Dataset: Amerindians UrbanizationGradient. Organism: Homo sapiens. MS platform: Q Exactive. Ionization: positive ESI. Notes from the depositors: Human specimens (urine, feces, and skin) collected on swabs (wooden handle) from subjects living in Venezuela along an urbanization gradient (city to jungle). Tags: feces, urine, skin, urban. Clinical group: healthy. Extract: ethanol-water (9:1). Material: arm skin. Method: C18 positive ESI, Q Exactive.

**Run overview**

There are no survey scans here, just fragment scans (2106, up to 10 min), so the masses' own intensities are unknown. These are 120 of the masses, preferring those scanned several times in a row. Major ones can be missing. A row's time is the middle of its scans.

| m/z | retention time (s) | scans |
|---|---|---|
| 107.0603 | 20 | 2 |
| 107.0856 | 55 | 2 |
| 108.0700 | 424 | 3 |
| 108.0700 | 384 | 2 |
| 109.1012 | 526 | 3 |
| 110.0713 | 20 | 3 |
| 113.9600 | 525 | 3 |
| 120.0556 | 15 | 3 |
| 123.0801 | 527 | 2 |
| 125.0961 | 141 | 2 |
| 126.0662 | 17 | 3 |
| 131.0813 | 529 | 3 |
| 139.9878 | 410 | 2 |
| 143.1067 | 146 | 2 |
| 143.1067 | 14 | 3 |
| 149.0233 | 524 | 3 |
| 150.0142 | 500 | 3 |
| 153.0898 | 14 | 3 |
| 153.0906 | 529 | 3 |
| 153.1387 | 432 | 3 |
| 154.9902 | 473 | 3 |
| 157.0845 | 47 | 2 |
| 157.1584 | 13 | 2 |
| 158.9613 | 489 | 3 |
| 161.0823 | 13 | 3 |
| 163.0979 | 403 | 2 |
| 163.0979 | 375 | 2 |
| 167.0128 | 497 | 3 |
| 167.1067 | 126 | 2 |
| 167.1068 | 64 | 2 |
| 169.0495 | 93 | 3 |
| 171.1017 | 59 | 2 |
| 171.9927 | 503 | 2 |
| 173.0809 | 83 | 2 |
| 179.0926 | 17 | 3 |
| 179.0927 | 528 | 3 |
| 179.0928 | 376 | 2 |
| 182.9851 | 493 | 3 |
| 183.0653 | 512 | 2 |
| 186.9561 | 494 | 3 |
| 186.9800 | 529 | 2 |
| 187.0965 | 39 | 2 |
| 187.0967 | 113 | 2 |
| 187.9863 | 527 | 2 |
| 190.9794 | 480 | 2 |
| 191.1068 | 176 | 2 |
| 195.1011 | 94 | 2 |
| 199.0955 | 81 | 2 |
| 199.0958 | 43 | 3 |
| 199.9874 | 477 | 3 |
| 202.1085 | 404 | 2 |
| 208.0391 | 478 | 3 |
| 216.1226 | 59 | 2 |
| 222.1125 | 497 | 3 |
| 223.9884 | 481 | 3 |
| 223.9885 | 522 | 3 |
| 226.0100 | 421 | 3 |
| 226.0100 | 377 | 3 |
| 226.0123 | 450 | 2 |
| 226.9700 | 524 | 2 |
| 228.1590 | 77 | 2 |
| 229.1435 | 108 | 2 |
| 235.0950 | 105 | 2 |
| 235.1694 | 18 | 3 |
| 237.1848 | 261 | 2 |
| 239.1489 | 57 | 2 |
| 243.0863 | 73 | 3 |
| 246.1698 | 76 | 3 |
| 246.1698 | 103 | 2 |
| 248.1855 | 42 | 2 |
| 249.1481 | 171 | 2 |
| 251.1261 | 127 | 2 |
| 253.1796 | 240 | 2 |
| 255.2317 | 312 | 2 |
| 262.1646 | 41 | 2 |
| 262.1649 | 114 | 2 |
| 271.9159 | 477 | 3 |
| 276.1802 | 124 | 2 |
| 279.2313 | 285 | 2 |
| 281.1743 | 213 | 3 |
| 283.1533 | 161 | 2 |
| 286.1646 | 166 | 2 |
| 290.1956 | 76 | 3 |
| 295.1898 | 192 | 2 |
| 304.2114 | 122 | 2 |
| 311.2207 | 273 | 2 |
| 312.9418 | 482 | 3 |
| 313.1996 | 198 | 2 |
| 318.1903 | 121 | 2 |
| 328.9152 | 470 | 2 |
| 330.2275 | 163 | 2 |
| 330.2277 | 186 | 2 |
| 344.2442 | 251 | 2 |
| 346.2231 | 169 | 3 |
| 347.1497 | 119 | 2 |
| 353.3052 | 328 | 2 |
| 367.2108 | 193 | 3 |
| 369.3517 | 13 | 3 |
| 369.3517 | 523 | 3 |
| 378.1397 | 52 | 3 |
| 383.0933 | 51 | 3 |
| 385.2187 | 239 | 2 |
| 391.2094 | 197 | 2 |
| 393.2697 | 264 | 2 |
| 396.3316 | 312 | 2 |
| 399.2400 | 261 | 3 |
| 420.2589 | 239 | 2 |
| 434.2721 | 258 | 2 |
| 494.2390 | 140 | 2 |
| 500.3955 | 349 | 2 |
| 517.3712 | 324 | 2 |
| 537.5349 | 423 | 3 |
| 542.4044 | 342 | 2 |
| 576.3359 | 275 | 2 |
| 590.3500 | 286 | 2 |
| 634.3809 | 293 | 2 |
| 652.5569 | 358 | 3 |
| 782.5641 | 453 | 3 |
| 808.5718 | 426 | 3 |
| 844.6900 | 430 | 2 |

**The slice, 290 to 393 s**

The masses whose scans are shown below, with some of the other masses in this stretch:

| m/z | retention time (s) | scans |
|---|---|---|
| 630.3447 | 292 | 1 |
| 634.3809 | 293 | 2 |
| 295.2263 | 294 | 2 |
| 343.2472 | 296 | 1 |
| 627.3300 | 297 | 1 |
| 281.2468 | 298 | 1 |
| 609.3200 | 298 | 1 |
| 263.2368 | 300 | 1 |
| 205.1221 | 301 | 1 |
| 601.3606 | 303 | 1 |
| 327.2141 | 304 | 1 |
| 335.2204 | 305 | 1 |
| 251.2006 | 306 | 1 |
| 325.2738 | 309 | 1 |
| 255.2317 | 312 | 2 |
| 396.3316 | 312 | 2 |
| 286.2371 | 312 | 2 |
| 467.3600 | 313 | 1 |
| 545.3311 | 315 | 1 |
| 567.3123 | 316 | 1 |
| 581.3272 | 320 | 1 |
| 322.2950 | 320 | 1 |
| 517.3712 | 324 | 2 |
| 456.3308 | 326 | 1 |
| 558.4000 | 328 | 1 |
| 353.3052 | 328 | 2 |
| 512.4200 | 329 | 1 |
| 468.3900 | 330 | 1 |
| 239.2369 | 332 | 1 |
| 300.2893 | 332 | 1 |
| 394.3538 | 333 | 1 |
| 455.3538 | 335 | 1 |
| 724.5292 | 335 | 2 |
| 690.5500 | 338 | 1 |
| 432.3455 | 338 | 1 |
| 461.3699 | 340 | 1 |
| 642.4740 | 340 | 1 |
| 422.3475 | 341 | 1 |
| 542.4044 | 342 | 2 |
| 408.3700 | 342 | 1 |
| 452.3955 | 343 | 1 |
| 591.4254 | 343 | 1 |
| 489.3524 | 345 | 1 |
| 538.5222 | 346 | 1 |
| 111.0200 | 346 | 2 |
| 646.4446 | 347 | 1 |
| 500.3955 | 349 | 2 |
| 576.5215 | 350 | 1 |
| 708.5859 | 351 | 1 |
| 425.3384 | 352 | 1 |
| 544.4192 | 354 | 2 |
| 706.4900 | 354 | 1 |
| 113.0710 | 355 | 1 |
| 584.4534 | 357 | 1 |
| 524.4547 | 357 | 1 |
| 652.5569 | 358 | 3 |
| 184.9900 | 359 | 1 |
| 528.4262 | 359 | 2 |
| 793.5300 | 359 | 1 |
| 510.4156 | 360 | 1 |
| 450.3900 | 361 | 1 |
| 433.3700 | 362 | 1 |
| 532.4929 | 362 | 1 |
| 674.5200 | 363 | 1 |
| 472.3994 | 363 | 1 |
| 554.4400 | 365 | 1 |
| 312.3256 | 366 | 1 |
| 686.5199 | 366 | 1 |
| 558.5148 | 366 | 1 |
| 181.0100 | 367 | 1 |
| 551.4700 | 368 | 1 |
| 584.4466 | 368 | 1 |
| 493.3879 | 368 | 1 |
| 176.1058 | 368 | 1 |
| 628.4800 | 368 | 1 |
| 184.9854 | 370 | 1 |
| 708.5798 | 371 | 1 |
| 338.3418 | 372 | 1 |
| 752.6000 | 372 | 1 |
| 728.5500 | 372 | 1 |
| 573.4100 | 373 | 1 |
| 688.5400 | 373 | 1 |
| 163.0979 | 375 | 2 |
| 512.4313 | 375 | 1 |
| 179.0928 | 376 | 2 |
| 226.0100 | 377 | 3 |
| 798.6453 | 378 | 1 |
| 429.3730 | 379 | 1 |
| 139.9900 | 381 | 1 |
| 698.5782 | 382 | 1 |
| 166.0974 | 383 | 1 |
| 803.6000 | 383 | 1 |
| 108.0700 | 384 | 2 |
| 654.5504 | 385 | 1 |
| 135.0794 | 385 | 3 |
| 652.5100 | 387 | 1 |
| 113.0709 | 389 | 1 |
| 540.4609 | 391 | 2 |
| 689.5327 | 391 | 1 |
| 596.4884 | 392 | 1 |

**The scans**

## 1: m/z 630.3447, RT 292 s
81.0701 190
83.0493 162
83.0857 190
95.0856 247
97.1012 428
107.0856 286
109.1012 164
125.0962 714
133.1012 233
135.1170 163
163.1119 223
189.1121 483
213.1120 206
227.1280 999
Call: Tentative composition C29H53NNaO12+. Another ion of the same compound would help confirm this. Estimated probability 0.54.
Peak assignments:
  81.0701 C6H9+
  83.0493 C5H7O+
  83.0857 C6H11+
  95.0856 C7H11+
  97.1012 C7H13+
  107.0856 C8H11+
  109.1012 C8H13+
  135.1170 C10H15+
  163.1119 C11H15O+
  189.1121 C9H17O4+
  213.1120 C11H17O4+
  227.1280 C12H19O4+

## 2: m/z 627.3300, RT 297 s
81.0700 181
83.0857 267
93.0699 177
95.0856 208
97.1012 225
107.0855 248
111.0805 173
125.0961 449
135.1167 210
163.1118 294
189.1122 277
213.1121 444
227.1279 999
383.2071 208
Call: Low-mass fragments fit 135.1167 C10H15+, 107.0855 C8H11+, 97.1012 C7H13+, 95.0856 C7H11+, 93.0699 C7H9+, 83.0857 C6H11+, 81.0700 C6H9+. Tentative formulas, best first: C39H47O7+, score 0.18. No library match.

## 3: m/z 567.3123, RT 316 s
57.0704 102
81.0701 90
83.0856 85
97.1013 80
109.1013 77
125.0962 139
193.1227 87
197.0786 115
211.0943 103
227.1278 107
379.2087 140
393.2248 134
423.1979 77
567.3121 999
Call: Low-mass fragments fit 109.1013 C8H13+, 97.1013 C7H13+, 83.0856 C6H11+, 81.0701 C6H9+, 57.0704 C4H9+. Formula: undetermined. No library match.

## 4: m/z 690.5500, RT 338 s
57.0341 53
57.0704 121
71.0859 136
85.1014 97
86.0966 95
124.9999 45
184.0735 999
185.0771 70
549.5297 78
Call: Low-mass fragments fit 86.0966 C5H12N+, 85.1014 C6H13+, 71.0859 C5H11+, 57.0704 C4H9+, 57.0341 C3H5O+. Formula: undetermined. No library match.

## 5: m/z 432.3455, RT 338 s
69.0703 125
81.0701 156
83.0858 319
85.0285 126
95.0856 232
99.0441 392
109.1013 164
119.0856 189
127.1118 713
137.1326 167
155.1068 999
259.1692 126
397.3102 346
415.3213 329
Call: Losses from the precursor: H2O + NH3 to 397.3102. Tentative formulas, best first: C27H46NO3+, score 0.78. If C27H46NO3+: assigned product ions: 415.3213 C27H43O3+, 397.3102 C27H41O2+, 259.1692 C17H23O2+, 155.1068 C9H15O2+, 137.1326 C10H17+, 127.1118 C8H15O+, 119.0856 C9H11+, 109.1013 C8H13+, 99.0441 C5H7O2+, 95.0856 C7H11+, 85.0285 C4H5O2+, 83.0858 C6H11+, 81.0701 C6H9+, 69.0703 C5H9+. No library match.

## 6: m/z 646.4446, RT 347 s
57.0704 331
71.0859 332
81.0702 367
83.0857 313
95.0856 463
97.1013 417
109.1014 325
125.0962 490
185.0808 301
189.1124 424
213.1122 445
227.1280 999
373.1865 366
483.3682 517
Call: Tentative formulas, best first: C34H65NO8P+, score 0.55. Top candidate: [M+H]+ of C34H64NO8P. If C34H65NO8P+: assigned product ions: 227.1280 C12H19O4+, 213.1122 C11H17O4+, 189.1124 C9H17O4+, 185.0808 C9H13O4+, 109.1014 C8H13+, 97.1013 C7H13+, 95.0856 C7H11+, 83.0857 C6H11+, 81.0702 C6H9+, 71.0859 C5H11+, 57.0704 C4H9+. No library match.

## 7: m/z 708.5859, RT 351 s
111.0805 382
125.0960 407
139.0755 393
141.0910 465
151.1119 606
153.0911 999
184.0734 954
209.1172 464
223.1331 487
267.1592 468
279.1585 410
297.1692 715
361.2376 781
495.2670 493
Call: Low-mass fragments fit 151.1119 C10H15O+. Formula: undetermined. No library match.

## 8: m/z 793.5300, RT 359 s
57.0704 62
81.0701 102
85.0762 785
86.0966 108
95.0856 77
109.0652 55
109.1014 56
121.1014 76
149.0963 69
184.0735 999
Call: Low-mass fragments fit 109.1014 C8H13+, 109.0652 C7H9O+, 95.0856 C7H11+, 86.0966 C5H12N+, 85.0762 C4H9N2+, 81.0701 C6H9+, 57.0704 C4H9+. Formula: undetermined. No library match.

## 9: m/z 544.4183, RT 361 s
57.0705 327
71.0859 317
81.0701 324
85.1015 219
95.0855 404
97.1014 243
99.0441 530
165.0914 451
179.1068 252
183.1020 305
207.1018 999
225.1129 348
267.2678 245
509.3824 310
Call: Likely formula C30H54O7 ([M+NH4]+, ion C30H58NO7+). Estimated probability 0.85.
Peak assignments:
  57.0705 C4H9+
  71.0859 C5H11+
  81.0701 C6H9+
  85.1015 C6H13+
  95.0855 C7H11+
  97.1014 C7H13+
  99.0441 C5H7O2+
  165.0914 C10H13O2+
  179.1068 C11H15O2+
  183.1020 C10H15O3+
  207.1018 C12H15O3+
  225.1129 C12H17O4+
  267.2678 C18H35O+
  509.3824 C30H53O6+

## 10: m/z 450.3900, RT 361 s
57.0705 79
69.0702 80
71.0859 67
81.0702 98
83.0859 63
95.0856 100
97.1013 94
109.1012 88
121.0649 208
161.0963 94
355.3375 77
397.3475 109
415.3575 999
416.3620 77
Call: Low-mass fragments fit 109.1012 C8H13+, 97.1013 C7H13+, 95.0856 C7H11+, 83.0859 C6H11+, 81.0702 C6H9+, 71.0859 C5H11+, 69.0702 C5H9+, 57.0705 C4H9+. Formula: undetermined. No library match.

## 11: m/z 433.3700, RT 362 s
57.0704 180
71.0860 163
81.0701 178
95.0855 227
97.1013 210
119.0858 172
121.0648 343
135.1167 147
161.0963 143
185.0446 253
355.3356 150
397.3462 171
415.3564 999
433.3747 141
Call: Tentative composition C28H49O3+. Another ion of the same compound would help confirm this. Estimated probability 0.65.
Peak assignments:
  57.0704 C4H9+
  71.0860 C5H11+
  81.0701 C6H9+
  95.0855 C7H11+
  97.1013 C7H13+
  119.0858 C9H11+
  121.0648 C8H9O+
  135.1167 C10H15+
  161.0963 C11H13O+
  355.3356 C26H43+
  397.3462 C28H45O+
  415.3564 C28H47O2+

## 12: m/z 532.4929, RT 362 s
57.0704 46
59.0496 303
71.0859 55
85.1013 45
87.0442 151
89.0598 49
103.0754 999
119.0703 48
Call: Tentative formulas, best first: C31H66NO5+, score 0.89. Top candidate: [M+NH4]+ of C31H62O5. If C31H66NO5+: assigned ions: 119.0703 C5H11O3+, 103.0754 C5H11O2+, 87.0442 C4H7O2+, 85.1013 C6H13+, 71.0859 C5H11+, 59.0496 C3H7O+, 57.0704 C4H9+. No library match.

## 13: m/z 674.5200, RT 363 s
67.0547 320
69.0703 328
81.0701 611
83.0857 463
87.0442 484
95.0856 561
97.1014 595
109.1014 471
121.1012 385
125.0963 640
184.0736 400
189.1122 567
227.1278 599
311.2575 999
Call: Tentative formulas, best first: C37H72NO9+, score 0.65. If C37H72NO9+: fragments: 311.2575 C19H35O3+, 227.1278 C12H19O4+, 189.1122 C9H17O4+, 109.1014 C8H13+, 97.1014 C7H13+, 95.0856 C7H11+, 87.0442 C4H7O2+, 83.0857 C6H11+, 81.0701 C6H9+, 69.0703 C5H9+, 67.0547 C5H7+. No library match.

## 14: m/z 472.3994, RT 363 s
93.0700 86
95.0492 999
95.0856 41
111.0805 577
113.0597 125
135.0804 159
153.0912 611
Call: Likely formula C27H50O5 ([M+NH4]+, ion C27H54NO5+). A better scan would help confirm this. Estimated probability 0.72.
Peak assignments:
  93.0700 C7H9+
  95.0492 C6H7O+
  95.0856 C7H11+
  111.0805 C7H11O+
  113.0597 C6H9O2+
  153.0912 C9H13O2+

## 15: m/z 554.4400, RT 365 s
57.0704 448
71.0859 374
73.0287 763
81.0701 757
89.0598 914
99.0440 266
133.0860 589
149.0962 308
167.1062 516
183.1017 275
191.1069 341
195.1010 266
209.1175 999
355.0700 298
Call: Low-mass fragments fit 89.0598 C4H9O2+, 81.0701 C6H9+, 73.0287 C3H5O2+, 71.0859 C5H11+, 57.0704 C4H9+. Possible markers: 89.0598 (polyethylene glycol unit). Formula: undetermined. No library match.

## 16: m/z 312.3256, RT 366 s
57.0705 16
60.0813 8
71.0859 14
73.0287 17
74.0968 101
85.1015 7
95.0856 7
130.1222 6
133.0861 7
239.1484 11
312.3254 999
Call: [M+H]+ of C20H41NO; a weak lead is N,N-diethylhexadecanamide, CCCCCCCCCCCCCCCC(=O)N(CC)CC or something close to it. Estimated probability 0.68. Likely class: Fatty Acyls.
Peak assignments:
  57.0705 C4H9+
  60.0813 C3H10N+
  71.0859 C5H11+
  74.0968 C4H12N+
  85.1015 C6H13+
  95.0856 C7H11+
  130.1222 C7H16NO+
  312.3254 precursor

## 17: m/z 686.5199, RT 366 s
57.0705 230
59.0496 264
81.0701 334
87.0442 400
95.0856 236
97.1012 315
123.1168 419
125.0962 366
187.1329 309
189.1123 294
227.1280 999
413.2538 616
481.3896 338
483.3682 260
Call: Tentative composition C38H72NO9+.
Peak assignments:
  57.0705 C4H9+
  59.0496 C3H7O+
  81.0701 C6H9+
  87.0442 C4H7O2+
  95.0856 C7H11+
  97.1012 C7H13+
  123.1168 C9H15+
  187.1329 C10H19O3+
  189.1123 C9H17O4+
  227.1280 C12H19O4+
  413.2538 C22H37O7+
  481.3896 C29H53O5+
  483.3682 C28H51O6+

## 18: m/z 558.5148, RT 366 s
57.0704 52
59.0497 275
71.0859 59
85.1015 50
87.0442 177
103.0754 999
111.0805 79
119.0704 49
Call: Low-mass fragments fit 87.0442 C4H7O2+, 85.1015 C6H13+, 71.0859 C5H11+, 59.0497 C3H7O+, 57.0704 C4H9+. Formula: undetermined. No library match.

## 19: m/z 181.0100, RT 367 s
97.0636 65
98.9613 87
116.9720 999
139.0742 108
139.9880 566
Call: Likely inorganic or metal-containing ion. A better scan would help confirm this. Estimated probability 0.78.

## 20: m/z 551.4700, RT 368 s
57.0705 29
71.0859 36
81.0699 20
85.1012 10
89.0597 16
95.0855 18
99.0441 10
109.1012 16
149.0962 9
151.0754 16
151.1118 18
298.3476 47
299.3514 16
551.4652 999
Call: Tentative composition C30H64NO7+. The selected precursor is its M+1 isotope peak. Estimated probability 0.55.

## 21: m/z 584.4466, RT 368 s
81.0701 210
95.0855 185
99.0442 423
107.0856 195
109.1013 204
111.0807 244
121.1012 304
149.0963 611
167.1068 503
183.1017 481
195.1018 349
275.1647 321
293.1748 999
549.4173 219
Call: Low-mass fragments fit 111.0807 C7H11O+, 109.1013 C8H13+, 107.0856 C8H11+, 95.0855 C7H11+, 81.0701 C6H9+. Formula: undetermined. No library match.

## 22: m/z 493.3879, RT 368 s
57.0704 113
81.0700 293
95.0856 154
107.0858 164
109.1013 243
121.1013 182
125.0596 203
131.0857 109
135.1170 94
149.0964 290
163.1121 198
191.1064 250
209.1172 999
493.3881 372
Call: Tentative formulas, best first: C30H53O5+, score 0.88. If C30H53O5+: fragment formulas: 209.1172 C12H17O3+, 191.1064 C12H15O2+, 163.1121 C11H15O+, 135.1170 C10H15+, 131.0857 C10H11+, 125.0596 C7H9O2+, 109.1013 C8H13+, 107.0858 C8H11+, 95.0856 C7H11+, 81.0700 C6H9+, 57.0704 C4H9+. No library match. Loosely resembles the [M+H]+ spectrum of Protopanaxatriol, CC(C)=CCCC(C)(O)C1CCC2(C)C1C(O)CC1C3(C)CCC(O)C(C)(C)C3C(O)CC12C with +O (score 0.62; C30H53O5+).

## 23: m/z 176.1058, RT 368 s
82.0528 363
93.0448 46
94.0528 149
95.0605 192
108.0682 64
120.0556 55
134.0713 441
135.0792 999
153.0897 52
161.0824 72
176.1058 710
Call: Tentative composition C11H14NO+. The call may need more than this one scan.

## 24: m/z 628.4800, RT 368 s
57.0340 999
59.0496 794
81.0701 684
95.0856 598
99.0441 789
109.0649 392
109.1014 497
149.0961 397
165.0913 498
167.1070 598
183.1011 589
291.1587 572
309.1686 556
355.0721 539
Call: Tentative composition C35H66NO8+. Estimated probability 0.59.
Peak assignments:
  57.0340 C3H5O+
  59.0496 C3H7O+
  81.0701 C6H9+
  95.0856 C7H11+
  99.0441 C5H7O2+
  109.0649 C7H9O+
  109.1014 C8H13+
  165.0913 C10H13O2+
  167.1070 C10H15O2+
  183.1011 C10H15O3+
  291.1587 C17H23O4+
  309.1686 C17H25O5+

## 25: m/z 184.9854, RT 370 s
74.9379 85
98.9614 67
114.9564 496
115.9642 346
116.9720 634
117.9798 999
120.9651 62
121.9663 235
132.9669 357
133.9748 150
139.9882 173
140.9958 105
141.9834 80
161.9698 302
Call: Likely inorganic or metal-containing ion. Estimated probability 0.80.

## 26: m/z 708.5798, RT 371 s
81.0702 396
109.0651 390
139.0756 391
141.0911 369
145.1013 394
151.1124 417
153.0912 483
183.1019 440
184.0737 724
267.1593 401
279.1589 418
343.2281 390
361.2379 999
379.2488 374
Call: Low-mass fragments fit 151.1124 C10H15O+, 145.1013 C11H13+, 109.0651 C7H9O+, 81.0702 C6H9+. Formula: undetermined. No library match.

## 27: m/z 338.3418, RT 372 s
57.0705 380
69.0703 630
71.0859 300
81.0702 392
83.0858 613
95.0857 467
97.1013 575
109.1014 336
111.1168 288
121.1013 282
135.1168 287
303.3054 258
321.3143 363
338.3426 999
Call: Likely formula C22H43NO ([M+H]+, ion C22H44NO+). Estimated probability 0.93. Likely class: Fatty Acyls.
Peak assignments:
  57.0705 C4H9+
  69.0703 C5H9+
  71.0859 C5H11+
  81.0702 C6H9+
  83.0858 C6H11+
  95.0857 C7H11+
  97.1013 C7H13+
  109.1014 C8H13+
  111.1168 C8H15+
  135.1168 C10H15+
  303.3054 C22H39+
  321.3143 C22H41O+
  338.3426 precursor

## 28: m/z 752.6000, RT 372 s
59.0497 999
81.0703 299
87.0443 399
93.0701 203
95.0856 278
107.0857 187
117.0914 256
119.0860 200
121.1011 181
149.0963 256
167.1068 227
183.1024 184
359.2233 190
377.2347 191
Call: Low-mass fragments fit 119.0860 C9H11+, 117.0914 C6H13O2+, 107.0857 C8H11+, 95.0856 C7H11+, 93.0701 C7H9+, 87.0443 C4H7O2+, 81.0703 C6H9+, 59.0497 C3H7O+. Tentative formulas, best first: C44H82NO8+, score 0.18; C51H78NO3+, score 0.13. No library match.

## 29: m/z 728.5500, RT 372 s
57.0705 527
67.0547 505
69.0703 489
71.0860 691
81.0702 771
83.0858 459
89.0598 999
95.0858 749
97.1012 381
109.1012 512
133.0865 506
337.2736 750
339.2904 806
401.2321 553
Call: Low-mass fragments fit 109.1012 C8H13+, 97.1012 C7H13+, 95.0858 C7H11+, 89.0598 C4H9O2+, 83.0858 C6H11+, 81.0702 C6H9+, 71.0860 C5H11+, 69.0703 C5H9+, 67.0547 C5H7+, 57.0705 C4H9+. Possible markers: 89.0598 (polyethylene glycol unit). Tentative formulas, best first: C37H78NO12+, score 0.11. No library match.

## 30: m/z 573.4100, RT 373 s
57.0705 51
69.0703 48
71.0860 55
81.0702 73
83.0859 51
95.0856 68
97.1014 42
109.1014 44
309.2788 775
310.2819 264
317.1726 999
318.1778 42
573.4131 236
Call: Likely formula C33H58O6 ([M+Na]+, ion C33H58NaO6+). A better scan would help confirm this. Estimated probability 0.84.
Peak assignments:
  57.0705 C4H9+
  69.0703 C5H9+
  71.0860 C5H11+
  81.0702 C6H9+
  83.0859 C6H11+
  95.0856 C7H11+
  97.1014 C7H13+
  109.1014 C8H13+
  309.2788 C20H37O2+
  317.1726 C17H26NaO4+
  573.4131 precursor

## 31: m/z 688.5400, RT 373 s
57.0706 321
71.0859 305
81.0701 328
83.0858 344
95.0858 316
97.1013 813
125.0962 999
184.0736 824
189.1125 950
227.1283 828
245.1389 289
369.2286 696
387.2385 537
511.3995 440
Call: Low-mass fragments fit 97.1013 C7H13+, 95.0858 C7H11+, 83.0858 C6H11+, 81.0701 C6H9+, 71.0859 C5H11+, 57.0706 C4H9+. Formula: undetermined. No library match.

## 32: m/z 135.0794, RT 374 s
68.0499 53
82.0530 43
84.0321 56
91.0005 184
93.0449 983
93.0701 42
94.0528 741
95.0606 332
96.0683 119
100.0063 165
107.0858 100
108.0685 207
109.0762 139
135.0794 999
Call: Losses from the precursor: HCN to 108.0685, CO to 107.0858. Low-mass fragments fit 107.0858 C8H11+, 95.0606 C5H7N2+, 93.0449 C5H5N2+, 68.0499 C4H6N+. Formula: undetermined. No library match.

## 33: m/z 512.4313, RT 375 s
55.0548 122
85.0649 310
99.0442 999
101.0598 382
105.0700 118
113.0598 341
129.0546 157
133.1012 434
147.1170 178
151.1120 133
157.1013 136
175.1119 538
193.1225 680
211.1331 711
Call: Likely formula C30H54O5 ([M+NH4]+, ion C30H58NO5+). Estimated probability 0.78.
Peak assignments:
  55.0548 C4H7+
  85.0649 C5H9O+
  99.0442 C5H7O2+
  101.0598 C5H9O2+
  105.0700 C8H9+
  113.0598 C6H9O2+
  129.0546 C6H9O3+
  147.1170 C11H15+
  151.1120 C10H15O+
  157.1013 C12H13+
  175.1119 C12H15O+
  193.1225 C12H17O2+
  211.1331 C12H19O3+

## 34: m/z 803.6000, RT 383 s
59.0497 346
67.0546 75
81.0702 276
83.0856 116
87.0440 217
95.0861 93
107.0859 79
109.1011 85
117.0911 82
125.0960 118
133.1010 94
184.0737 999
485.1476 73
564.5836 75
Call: Low-mass fragments fit 109.1011 C8H13+, 107.0859 C8H11+, 95.0861 C7H11+, 87.0440 C4H7O2+, 83.0856 C6H11+, 81.0702 C6H9+, 67.0546 C5H7+, 59.0497 C3H7O+. Formula: undetermined. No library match.

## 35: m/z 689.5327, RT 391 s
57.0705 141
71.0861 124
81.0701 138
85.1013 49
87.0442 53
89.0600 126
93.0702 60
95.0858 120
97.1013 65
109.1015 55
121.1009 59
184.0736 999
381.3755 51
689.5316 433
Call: Low-mass fragments fit 109.1015 C8H13+, 97.1013 C7H13+, 95.0858 C7H11+, 93.0702 C7H9+, 89.0600 C4H9O2+, 87.0442 C4H7O2+, 81.0701 C6H9+, 71.0861 C5H11+, 57.0705 C4H9+. Formula: undetermined. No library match.

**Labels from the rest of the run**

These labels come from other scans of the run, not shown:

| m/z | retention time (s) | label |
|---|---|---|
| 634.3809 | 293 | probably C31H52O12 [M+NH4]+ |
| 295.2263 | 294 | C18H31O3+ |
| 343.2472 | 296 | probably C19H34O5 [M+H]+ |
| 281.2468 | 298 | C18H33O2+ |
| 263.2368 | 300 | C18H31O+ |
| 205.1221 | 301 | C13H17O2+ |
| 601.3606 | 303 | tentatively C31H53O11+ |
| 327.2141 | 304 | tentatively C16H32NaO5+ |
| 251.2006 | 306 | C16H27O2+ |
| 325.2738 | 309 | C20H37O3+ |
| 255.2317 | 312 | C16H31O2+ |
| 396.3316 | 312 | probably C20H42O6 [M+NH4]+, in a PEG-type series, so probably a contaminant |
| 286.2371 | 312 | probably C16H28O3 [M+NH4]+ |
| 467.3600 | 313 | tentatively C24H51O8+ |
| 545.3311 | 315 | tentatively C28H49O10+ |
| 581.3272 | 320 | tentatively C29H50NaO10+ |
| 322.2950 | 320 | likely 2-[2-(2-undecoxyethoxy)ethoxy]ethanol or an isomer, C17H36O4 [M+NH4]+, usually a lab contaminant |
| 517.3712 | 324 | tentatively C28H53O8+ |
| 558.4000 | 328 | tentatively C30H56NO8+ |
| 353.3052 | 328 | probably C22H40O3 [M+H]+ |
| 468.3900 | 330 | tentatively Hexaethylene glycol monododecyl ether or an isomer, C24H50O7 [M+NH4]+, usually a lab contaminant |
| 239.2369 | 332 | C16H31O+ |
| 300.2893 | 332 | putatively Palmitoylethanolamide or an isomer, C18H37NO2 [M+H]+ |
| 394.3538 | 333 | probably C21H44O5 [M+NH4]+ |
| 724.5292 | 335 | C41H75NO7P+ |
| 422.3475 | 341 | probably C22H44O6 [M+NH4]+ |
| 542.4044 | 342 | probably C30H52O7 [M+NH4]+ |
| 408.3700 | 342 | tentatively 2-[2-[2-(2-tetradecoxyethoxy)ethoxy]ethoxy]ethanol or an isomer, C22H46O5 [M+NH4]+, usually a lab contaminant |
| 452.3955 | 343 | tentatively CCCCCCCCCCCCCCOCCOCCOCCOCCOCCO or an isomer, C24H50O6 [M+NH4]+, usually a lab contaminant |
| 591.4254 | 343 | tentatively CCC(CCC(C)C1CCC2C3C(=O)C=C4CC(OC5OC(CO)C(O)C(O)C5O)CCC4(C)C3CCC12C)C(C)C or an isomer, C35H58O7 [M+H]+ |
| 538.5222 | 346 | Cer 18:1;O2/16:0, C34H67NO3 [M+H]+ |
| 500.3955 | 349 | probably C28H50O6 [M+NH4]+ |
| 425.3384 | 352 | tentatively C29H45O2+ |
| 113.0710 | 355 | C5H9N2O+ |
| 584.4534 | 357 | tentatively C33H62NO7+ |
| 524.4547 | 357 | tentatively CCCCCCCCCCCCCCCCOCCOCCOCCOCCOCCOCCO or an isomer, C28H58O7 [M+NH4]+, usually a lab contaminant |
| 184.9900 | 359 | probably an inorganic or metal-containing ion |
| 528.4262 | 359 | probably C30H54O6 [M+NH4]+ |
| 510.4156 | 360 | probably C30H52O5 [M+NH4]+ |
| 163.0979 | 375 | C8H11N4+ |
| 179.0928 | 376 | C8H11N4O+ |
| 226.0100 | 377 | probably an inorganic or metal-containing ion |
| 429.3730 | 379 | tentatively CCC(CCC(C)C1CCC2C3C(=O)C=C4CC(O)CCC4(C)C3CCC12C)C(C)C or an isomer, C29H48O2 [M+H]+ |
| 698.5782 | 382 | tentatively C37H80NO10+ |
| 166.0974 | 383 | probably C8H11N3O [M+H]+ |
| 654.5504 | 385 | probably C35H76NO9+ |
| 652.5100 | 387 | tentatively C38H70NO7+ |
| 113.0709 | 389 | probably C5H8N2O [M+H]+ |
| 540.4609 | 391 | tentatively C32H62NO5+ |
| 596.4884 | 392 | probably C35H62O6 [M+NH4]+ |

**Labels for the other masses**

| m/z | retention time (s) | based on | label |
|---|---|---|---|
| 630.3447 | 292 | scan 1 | tentatively C29H53NNaO12+ |
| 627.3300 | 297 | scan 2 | unlabelled |
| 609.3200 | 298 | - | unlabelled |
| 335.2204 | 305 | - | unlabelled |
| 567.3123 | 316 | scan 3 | unlabelled |
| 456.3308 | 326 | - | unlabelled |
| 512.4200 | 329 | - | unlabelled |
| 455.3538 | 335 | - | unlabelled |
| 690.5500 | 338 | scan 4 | unlabelled |
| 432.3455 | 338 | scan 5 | unlabelled |
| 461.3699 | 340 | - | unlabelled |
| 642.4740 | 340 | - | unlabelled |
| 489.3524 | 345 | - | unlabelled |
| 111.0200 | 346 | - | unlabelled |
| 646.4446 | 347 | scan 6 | unlabelled |
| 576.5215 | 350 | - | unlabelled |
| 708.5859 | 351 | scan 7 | unlabelled |
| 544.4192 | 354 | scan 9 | probably C30H54O7 [M+NH4]+ |
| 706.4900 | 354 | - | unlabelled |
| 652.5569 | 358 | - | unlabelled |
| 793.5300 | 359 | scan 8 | unlabelled |
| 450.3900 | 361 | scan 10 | unlabelled |
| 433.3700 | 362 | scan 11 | tentatively C28H49O3+ |
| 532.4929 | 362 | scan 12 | unlabelled |
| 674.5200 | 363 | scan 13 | unlabelled |
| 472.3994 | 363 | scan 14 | probably C27H50O5 [M+NH4]+ |
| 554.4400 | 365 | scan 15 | unlabelled |
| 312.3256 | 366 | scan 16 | tentatively N,N-diethylhexadecanamide or an isomer, C20H41NO [M+H]+, usually a lab contaminant |
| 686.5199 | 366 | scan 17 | tentatively C38H72NO9+ |
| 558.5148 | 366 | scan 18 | unlabelled |
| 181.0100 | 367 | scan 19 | probably an inorganic or metal-containing ion |
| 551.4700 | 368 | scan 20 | perhaps an isotope peak of C30H64NO7+ |
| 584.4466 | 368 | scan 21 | unlabelled |
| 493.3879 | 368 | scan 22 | unlabelled |
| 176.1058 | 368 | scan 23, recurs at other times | tentatively C11H14NO+ (perhaps background, or a peak's tail) |
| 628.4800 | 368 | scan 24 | tentatively C35H66NO8+ |
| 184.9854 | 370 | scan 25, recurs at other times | probably an inorganic or metal-containing ion (perhaps background, or a peak's tail) |
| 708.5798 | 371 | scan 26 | unlabelled |
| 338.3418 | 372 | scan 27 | probably C22H43NO [M+H]+ |
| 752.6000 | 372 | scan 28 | unlabelled |
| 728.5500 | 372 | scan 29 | unlabelled |
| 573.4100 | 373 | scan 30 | probably C33H58O6 [M+Na]+ |
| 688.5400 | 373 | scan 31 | unlabelled |
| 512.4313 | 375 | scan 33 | probably C30H54O5 [M+NH4]+ |
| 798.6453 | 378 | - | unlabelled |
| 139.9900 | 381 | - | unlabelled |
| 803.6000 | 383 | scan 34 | unlabelled |
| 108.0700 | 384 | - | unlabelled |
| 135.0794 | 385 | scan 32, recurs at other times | unlabelled (perhaps background, or a peak's tail) |
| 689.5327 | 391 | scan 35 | unlabelled |